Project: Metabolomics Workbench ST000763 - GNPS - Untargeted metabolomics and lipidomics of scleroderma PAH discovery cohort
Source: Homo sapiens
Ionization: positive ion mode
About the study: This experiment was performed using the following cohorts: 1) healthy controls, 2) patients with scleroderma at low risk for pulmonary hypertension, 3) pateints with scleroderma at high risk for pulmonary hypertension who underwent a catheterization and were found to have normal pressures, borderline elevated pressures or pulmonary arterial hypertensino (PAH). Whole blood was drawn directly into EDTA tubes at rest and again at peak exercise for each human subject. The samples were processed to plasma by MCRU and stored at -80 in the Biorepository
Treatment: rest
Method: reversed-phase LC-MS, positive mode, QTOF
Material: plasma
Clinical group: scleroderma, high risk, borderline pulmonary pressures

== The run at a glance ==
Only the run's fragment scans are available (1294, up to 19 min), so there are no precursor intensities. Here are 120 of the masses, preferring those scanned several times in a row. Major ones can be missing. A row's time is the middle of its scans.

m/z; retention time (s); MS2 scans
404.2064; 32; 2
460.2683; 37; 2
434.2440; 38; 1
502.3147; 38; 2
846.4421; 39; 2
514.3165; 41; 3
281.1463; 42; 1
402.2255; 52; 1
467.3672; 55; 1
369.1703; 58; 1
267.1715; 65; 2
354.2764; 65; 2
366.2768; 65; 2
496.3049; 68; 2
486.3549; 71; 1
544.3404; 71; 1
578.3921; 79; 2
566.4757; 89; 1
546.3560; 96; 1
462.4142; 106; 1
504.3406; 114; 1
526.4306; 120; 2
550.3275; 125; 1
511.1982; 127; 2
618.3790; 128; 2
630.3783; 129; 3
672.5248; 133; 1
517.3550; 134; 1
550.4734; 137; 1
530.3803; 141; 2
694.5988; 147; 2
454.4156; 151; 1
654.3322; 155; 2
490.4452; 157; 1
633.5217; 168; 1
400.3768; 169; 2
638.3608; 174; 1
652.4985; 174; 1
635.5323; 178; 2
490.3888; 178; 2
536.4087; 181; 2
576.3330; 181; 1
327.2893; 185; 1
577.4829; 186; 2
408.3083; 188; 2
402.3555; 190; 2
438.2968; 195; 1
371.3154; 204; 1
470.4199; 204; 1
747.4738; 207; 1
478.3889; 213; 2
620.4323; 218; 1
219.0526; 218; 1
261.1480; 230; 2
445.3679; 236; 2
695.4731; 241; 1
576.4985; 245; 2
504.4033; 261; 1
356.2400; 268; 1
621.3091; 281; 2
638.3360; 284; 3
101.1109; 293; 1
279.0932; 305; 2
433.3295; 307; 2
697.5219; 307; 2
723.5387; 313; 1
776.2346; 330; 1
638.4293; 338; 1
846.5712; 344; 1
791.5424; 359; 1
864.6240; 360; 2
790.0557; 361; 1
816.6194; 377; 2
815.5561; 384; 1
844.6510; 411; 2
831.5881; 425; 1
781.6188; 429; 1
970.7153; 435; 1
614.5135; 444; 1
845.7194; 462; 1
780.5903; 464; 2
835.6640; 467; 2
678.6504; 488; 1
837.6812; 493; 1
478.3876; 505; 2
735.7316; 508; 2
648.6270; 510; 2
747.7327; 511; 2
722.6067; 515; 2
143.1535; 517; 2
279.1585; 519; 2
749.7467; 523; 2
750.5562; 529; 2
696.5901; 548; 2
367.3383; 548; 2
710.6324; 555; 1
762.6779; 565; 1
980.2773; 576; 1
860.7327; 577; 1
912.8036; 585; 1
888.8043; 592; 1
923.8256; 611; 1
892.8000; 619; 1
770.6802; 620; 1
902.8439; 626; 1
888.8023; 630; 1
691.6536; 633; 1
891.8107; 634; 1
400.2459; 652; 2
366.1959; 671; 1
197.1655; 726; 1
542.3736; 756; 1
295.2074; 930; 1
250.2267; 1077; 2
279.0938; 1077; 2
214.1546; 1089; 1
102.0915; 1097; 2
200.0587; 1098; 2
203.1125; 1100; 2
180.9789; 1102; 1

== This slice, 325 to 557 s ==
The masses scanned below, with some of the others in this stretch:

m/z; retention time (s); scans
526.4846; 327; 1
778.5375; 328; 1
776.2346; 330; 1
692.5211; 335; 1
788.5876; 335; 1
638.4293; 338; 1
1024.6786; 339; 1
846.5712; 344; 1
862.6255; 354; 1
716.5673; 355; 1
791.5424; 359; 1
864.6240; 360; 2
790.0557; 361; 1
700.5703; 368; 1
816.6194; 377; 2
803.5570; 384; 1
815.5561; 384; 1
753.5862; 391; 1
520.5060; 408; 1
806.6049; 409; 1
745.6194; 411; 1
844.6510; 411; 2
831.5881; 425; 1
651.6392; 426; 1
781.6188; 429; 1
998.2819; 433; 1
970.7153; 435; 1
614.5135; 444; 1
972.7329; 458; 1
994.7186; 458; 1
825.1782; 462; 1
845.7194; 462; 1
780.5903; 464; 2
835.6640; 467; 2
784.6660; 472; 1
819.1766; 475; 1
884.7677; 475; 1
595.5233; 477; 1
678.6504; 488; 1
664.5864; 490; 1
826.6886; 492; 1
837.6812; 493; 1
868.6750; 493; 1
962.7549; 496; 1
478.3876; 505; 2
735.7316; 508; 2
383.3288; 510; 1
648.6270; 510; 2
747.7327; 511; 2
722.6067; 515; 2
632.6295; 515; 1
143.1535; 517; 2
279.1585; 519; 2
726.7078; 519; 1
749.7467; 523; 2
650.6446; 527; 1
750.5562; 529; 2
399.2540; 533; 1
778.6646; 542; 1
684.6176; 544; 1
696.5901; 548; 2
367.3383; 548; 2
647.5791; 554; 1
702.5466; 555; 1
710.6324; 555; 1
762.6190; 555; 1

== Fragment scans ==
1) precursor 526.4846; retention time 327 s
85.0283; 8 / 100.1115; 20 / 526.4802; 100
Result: Ion formula C32H64NO4+; adduct and structure open. Likely class: Fatty Acyls.
Peak formulas, by exact mass:
  85.0283: C4H5O2+
  100.1115: C6H14N+
  526.4802: precursor

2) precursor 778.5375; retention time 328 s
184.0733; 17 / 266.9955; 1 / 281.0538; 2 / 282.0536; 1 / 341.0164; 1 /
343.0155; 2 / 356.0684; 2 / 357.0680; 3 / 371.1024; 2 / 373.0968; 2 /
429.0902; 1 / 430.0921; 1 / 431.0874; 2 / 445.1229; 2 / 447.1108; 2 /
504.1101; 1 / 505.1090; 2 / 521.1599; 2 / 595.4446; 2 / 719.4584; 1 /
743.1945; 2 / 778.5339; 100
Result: Ion C44H77NO8P+, likely [M+H]+ of C44H76NO8P; structure open. Likely class: Glycerophospholipids.
Peak formulas, by exact mass:
  184.0733: C5H15NO4P+
  371.1024: C20H20O5P+
  778.5339: precursor

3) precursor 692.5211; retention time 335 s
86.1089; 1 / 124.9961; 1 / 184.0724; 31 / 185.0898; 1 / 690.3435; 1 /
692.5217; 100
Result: phosphatidylcholine; PC 29:0; C37H74NO8P; [M+H]+.
Peak formulas, by exact mass:
  184.0724: C5H15NO4P+
  692.5217: precursor

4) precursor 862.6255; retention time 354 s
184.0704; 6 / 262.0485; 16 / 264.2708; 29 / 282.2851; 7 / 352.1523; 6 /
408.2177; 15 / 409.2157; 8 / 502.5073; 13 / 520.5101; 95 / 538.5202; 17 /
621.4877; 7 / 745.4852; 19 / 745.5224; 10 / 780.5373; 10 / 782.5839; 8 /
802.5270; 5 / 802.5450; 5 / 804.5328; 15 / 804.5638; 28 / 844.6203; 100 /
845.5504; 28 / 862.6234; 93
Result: Ion C46H88NO13+, likely [M+H]+ of C46H87NO13; structure open.
Peak formulas, by exact mass:
  408.2177: C25H30NO4+
  409.2157: C29H29O2+
  520.5101: C34H66NO2+
  538.5202: C34H68NO3+
  745.5224: C44H73O9+
  782.5839: C44H80NO10+
  804.5638: C43H80O13+•
  844.6203: C46H86NO12+ (H2O lost)
  862.6234: precursor

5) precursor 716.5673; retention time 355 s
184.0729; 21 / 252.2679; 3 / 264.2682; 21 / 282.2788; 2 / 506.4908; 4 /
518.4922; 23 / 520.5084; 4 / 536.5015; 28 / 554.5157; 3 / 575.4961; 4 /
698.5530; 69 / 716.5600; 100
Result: [M+H]+ of C40H77NO9. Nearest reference: HexCer 34:1;O3; the fit is partial. Compound class: hexosylceramide.
Peak formulas, by exact mass:
  252.2679: C17H34N+
  264.2682: C18H34N+
  282.2788: C18H36NO+
  506.4908: C33H64NO2+
  518.4922: C34H64NO2+
  536.5015: C34H66NO3+
  698.5530: C40H76NO8+ (H2O lost)
  716.5600: precursor

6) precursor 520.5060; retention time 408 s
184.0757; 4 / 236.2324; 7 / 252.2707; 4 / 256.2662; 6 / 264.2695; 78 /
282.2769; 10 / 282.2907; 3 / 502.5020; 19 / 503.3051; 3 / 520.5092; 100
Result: Cer 18:1;O2/16:0, C34H67NO3, [M+H-H2O]+; ceramide by its class-specific fragments.
Peak formulas, by exact mass:
  264.2695: C18H34N+
  502.5020: C34H64NO+ (H2O lost)
  520.5092: precursor

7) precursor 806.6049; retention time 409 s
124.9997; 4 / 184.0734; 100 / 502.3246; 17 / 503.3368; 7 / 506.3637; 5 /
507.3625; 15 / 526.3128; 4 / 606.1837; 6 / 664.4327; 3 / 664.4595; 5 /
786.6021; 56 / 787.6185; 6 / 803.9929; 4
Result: Ion formula probably C47H85NO7P+. This ion alone may not settle the call.
Peak formulas, by exact mass:
  124.9997: C2H6O4P+
  184.0734: C5H15NO4P+
  502.3246: C30H47O4P+•
  506.3637: C26H53NO6P+
  507.3625: C30H52O4P+

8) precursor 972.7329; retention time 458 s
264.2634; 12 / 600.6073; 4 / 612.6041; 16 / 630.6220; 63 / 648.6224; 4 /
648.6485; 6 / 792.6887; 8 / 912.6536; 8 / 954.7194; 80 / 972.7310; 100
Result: Level 3: C54H101NO13 | [M+H]+ | Hex2Cer 42:2;O2 or isomer.
Peak formulas, by exact mass:
  954.7194: C54H100NO12+ (H2O lost)
  972.7310: precursor

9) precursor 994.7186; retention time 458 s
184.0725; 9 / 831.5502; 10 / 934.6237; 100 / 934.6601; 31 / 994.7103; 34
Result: Appears at about the same time as scan 8, and together they fit one molecule, C54H101NO13, as [M+H]+ there and [M+Na]+ here. That would make the ion C54H101NNaO13+.

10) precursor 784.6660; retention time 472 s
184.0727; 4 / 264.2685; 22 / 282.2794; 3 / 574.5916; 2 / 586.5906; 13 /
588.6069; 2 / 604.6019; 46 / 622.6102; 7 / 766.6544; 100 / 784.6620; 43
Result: Ion formula C46H90NO8+; adduct and structure open. Likely class: Sphingolipids.
Peak formulas, by exact mass:
  264.2685: C18H34N+
  586.5906: C40H76NO+
  604.6019: C40H78NO2+
  622.6102: C40H80NO3+
  766.6544: C46H88NO7+ (H2O lost)
  784.6620: precursor

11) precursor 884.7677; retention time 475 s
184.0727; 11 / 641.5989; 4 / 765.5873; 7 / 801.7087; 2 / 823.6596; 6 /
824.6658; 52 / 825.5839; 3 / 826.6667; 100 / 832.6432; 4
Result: Ion formula probably C56H102NO6+. Much of the strong signal is not assigned to this ion.

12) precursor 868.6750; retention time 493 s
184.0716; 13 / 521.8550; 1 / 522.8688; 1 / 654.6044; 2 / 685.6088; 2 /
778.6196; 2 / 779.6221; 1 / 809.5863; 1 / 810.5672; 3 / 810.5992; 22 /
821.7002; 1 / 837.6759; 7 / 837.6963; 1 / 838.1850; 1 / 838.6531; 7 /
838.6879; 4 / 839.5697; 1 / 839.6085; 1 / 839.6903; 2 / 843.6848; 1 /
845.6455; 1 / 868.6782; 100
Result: Lipid: PC 42:3 (C50H94NO8P, [M+H]+).
Peak formulas, by exact mass:
  654.6044: C40H80NO5+
  810.5992: C46H85NO8P+ (C4H10 lost)
  868.6782: precursor

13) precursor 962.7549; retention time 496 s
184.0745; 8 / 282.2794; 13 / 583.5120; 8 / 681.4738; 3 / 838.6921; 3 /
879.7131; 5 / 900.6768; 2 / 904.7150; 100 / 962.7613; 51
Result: Ion formula probably C57H105NO8P+. A better scan would help confirm this.
Candidates for C57H104NO8P [M+H]+, with the chance of each:
  CCC=CCC=CCC=CCC=CCC=CCCCCCCCCCCCCCCCCCCCC(=O)OCC(O)COP(=O)(O)OCCNC(=O)CCCCCCCCCCCCCCC 6%
  CCC=CCC=CCC=CCC=CCCCCC(=O)OC(COCCCCCCCCCCCCC=CCCCC)COP(=O)(O)OCCNC(=O)CCCCCCCCCCCCCCC 4%
  CCC=CCC=CCC=CCC=CCC=CCCCC(=O)OC(COCCCCCCCCCCCCCCCC)COP(=O)(O)OCCNC(=O)CCCCCCCCCCCCCCC 4%
  CCC=CCC=CCC=CCC=CCC=CCCCCCC(=O)OC(COCCCCCCCCCCCCCC)COP(=O)(O)OCCNC(=O)CCCCCCCCCCCCCCC 3%
  other 83%
Peak formulas, by exact mass:
  282.2794: C18H36NO+
  583.5120: C39H67O3+
  904.7150: C54H99NO7P+ (C3H6O lost)
  962.7613: precursor

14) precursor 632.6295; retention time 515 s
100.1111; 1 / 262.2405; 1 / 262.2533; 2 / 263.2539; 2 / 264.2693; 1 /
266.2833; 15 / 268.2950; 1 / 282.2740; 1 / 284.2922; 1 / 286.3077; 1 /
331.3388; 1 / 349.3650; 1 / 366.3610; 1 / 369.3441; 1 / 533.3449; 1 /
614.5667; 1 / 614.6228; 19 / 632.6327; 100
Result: Losses from the precursor: H2O to 614.6228. Tentative formulas, best first: C42H82NO2+ 0.80. Under C42H82NO2+: fragment formulas: 614.6228 C42H80NO+, 266.2833 C18H36N+, 264.2693 C18H34N+, 262.2533 C18H32N+. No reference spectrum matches.

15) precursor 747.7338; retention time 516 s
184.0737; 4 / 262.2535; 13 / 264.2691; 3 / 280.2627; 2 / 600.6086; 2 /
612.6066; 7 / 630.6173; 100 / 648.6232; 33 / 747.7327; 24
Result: Tentatively the lipid Cer 48:3;O2 (C48H91NO3, [M+NH4]+).
Peak formulas, by exact mass:
  262.2535: C18H32N+
  630.6173: C42H80NO2+
  747.7327: precursor

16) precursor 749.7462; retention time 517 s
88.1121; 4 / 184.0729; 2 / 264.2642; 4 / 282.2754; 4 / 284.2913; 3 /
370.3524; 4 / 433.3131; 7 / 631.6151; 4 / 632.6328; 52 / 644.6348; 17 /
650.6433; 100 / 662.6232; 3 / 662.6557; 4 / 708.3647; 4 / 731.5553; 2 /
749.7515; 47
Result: Tentatively the lipid Cer 48:2;O2 (C48H93NO3, [M+NH4]+). A better scan would help confirm this.
Peak formulas, by exact mass:
  632.6328: C42H82NO2+
  650.6433: C42H84NO3+ (C6H13N lost)
  749.7515: precursor

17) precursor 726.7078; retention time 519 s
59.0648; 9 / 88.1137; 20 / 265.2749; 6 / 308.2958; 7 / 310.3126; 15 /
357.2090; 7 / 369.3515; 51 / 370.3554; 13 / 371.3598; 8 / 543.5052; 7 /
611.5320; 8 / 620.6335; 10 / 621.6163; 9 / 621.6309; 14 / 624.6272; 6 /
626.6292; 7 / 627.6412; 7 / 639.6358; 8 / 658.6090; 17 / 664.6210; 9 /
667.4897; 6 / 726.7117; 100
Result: Ion formula probably C49H92NO2+.
Peak formulas, by exact mass:
  308.2958: C20H38NO+
  310.3126: C20H40NO+
  369.3515: C27H45+
  543.5052: C36H65NO2+•
  620.6335: C41H82NO2+
  621.6163: C44H79N+•
  621.6309: C45H81+
  627.6412: C44H83O+ (C5H9NO lost)
  639.6358: C44H81NO+•
  726.7117: precursor

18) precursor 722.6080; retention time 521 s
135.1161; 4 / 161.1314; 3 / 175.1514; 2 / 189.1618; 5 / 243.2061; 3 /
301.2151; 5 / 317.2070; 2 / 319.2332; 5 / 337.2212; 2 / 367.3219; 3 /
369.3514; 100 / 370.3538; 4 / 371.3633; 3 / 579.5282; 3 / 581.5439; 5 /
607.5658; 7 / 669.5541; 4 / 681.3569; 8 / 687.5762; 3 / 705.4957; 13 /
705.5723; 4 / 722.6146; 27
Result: Ion C47H80NO4+, likely [M+NH4]+ of C47H76O4; structure open. A better scan would help confirm this.
Peak formulas, by exact mass:
  301.2151: C20H29O2+
  369.3514: C27H45+
  607.5658: C39H75O4+
  722.6146: precursor

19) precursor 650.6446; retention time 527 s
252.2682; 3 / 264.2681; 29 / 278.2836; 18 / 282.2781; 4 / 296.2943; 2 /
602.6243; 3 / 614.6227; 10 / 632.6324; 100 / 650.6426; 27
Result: Ion formula C42H84NO3+; adduct and structure open. Likely class: Sphingolipids.
Peak formulas, by exact mass:
  264.2681: C18H34N+
  278.2836: C19H36N+
  282.2781: C18H36NO+
  614.6227: C42H80NO+ (2 H2O lost)
  632.6324: C42H82NO2+ (H2O lost)
  650.6426: precursor

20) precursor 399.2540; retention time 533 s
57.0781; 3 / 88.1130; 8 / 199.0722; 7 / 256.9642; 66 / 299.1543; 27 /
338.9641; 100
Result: Ion formula probably C18H40O7P+. Much of the strong signal is not assigned to this ion.

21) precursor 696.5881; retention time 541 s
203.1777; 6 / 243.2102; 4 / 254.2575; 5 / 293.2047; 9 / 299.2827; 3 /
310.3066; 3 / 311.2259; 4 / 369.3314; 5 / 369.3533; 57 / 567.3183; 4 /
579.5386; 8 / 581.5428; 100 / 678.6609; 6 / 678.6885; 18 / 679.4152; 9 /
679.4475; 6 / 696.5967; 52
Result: Ion formula probably C45H78NO4+.

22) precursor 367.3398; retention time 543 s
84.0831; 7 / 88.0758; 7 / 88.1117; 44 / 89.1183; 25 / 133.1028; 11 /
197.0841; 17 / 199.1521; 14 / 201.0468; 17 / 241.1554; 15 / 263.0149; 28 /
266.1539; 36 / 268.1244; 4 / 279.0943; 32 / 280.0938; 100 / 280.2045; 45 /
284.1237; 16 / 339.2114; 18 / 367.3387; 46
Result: Low-mass fragments fit 88.1117 C5H14N+, 88.0758 C4H10NO+. No formula scored well. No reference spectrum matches.

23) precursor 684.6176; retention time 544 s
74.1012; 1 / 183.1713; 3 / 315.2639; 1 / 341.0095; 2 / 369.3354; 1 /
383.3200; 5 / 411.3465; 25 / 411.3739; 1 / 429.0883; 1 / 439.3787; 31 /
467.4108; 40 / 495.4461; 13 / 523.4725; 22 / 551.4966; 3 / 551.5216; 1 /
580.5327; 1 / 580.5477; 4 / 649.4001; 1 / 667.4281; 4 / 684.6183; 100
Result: Ion C41H82NO6+, likely [M+NH4]+ of C41H78O6; structure open. Likely class: Glycerolipids.
Peak formulas, by exact mass:
  411.3465: C25H47O4+
  439.3787: C27H51O4+
  467.4108: C29H55O4+
  523.4725: C33H63O4+
  580.5477: C40H70NO+
  684.6183: precursor

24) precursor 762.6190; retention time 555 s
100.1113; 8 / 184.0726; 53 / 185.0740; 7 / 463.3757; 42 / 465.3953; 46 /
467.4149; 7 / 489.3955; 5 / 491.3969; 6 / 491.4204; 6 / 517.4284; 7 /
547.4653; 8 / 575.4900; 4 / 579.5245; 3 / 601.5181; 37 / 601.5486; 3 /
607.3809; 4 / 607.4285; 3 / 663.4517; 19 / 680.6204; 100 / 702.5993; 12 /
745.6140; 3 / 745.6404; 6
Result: Losses from the precursor: C2H4O2 to 702.5993. Low-mass fragments fit 100.1113 C6H14N+. No formula scored well. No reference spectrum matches.

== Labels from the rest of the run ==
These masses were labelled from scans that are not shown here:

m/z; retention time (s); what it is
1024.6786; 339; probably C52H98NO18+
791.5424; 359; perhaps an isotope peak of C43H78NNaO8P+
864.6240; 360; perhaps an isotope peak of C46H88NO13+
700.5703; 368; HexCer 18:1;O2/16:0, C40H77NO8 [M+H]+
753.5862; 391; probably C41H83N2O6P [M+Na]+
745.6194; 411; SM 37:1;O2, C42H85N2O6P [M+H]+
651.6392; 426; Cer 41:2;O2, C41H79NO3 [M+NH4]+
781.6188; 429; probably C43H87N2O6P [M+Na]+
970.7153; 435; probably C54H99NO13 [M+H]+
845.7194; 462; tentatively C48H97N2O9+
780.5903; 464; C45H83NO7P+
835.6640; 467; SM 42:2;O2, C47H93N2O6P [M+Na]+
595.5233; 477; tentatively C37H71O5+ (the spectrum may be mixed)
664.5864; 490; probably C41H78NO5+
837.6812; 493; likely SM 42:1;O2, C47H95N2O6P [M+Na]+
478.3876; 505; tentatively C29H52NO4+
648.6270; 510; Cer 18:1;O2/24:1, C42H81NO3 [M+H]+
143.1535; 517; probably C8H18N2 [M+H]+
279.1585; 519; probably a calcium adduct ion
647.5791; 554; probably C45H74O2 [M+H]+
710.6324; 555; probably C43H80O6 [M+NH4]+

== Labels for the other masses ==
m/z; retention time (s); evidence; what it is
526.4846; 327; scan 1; C32H64NO4+
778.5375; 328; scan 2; probably C44H76NO8P [M+H]+
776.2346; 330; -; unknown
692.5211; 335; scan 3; PC 29:0, C37H74NO8P [M+H]+
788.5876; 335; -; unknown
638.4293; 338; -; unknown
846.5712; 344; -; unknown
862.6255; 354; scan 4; probably C46H87NO13 [M+H]+
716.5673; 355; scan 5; tentatively HexCer 34:1;O3 or an isomer, C40H77NO9 [M+H]+
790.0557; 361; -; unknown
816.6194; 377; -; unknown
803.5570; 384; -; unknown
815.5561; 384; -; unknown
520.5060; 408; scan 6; Cer 18:1;O2/16:0, C34H67NO3 [M+H-H2O]+
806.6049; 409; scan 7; tentatively C47H85NO7P+
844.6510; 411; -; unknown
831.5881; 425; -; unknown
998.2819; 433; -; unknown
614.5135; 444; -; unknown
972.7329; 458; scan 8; tentatively Hex2Cer 42:2;O2 or an isomer, C54H101NO13 [M+H]+
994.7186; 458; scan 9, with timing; probably [M+Na]+ of the molecule that gives 972.7329 (tentatively Hex2Cer 42:2;O2 or an isomer)
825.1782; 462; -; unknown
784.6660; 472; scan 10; C46H90NO8+
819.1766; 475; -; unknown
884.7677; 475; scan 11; tentatively C56H102NO6+ (the spectrum may be mixed)
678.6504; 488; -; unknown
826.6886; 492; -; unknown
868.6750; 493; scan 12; PC 42:3, C50H94NO8P [M+H]+
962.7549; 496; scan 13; tentatively C57H105NO8P+
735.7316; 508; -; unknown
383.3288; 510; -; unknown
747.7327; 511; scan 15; tentatively Cer 48:3;O2, C48H91NO3 [M+NH4]+
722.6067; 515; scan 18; probably C47H76O4 [M+NH4]+
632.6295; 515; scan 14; unknown
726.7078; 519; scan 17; tentatively C49H92NO2+
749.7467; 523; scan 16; tentatively Cer 48:2;O2, C48H93NO3 [M+NH4]+
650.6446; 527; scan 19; C42H84NO3+
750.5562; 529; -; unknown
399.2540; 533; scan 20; tentatively C18H40O7P+ (the spectrum may be mixed)
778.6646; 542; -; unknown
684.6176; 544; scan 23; probably C41H78O6 [M+NH4]+
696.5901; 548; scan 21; tentatively C45H78NO4+
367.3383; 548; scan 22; unknown
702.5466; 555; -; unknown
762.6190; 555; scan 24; unknown

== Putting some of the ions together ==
- At 458 s, 2 masses probably come from one molecule, tentatively Hex2Cer 42:2;O2 or an isomer (C54H101NO13): 972.7329 [M+H]+ and 994.7186 [M+Na]+.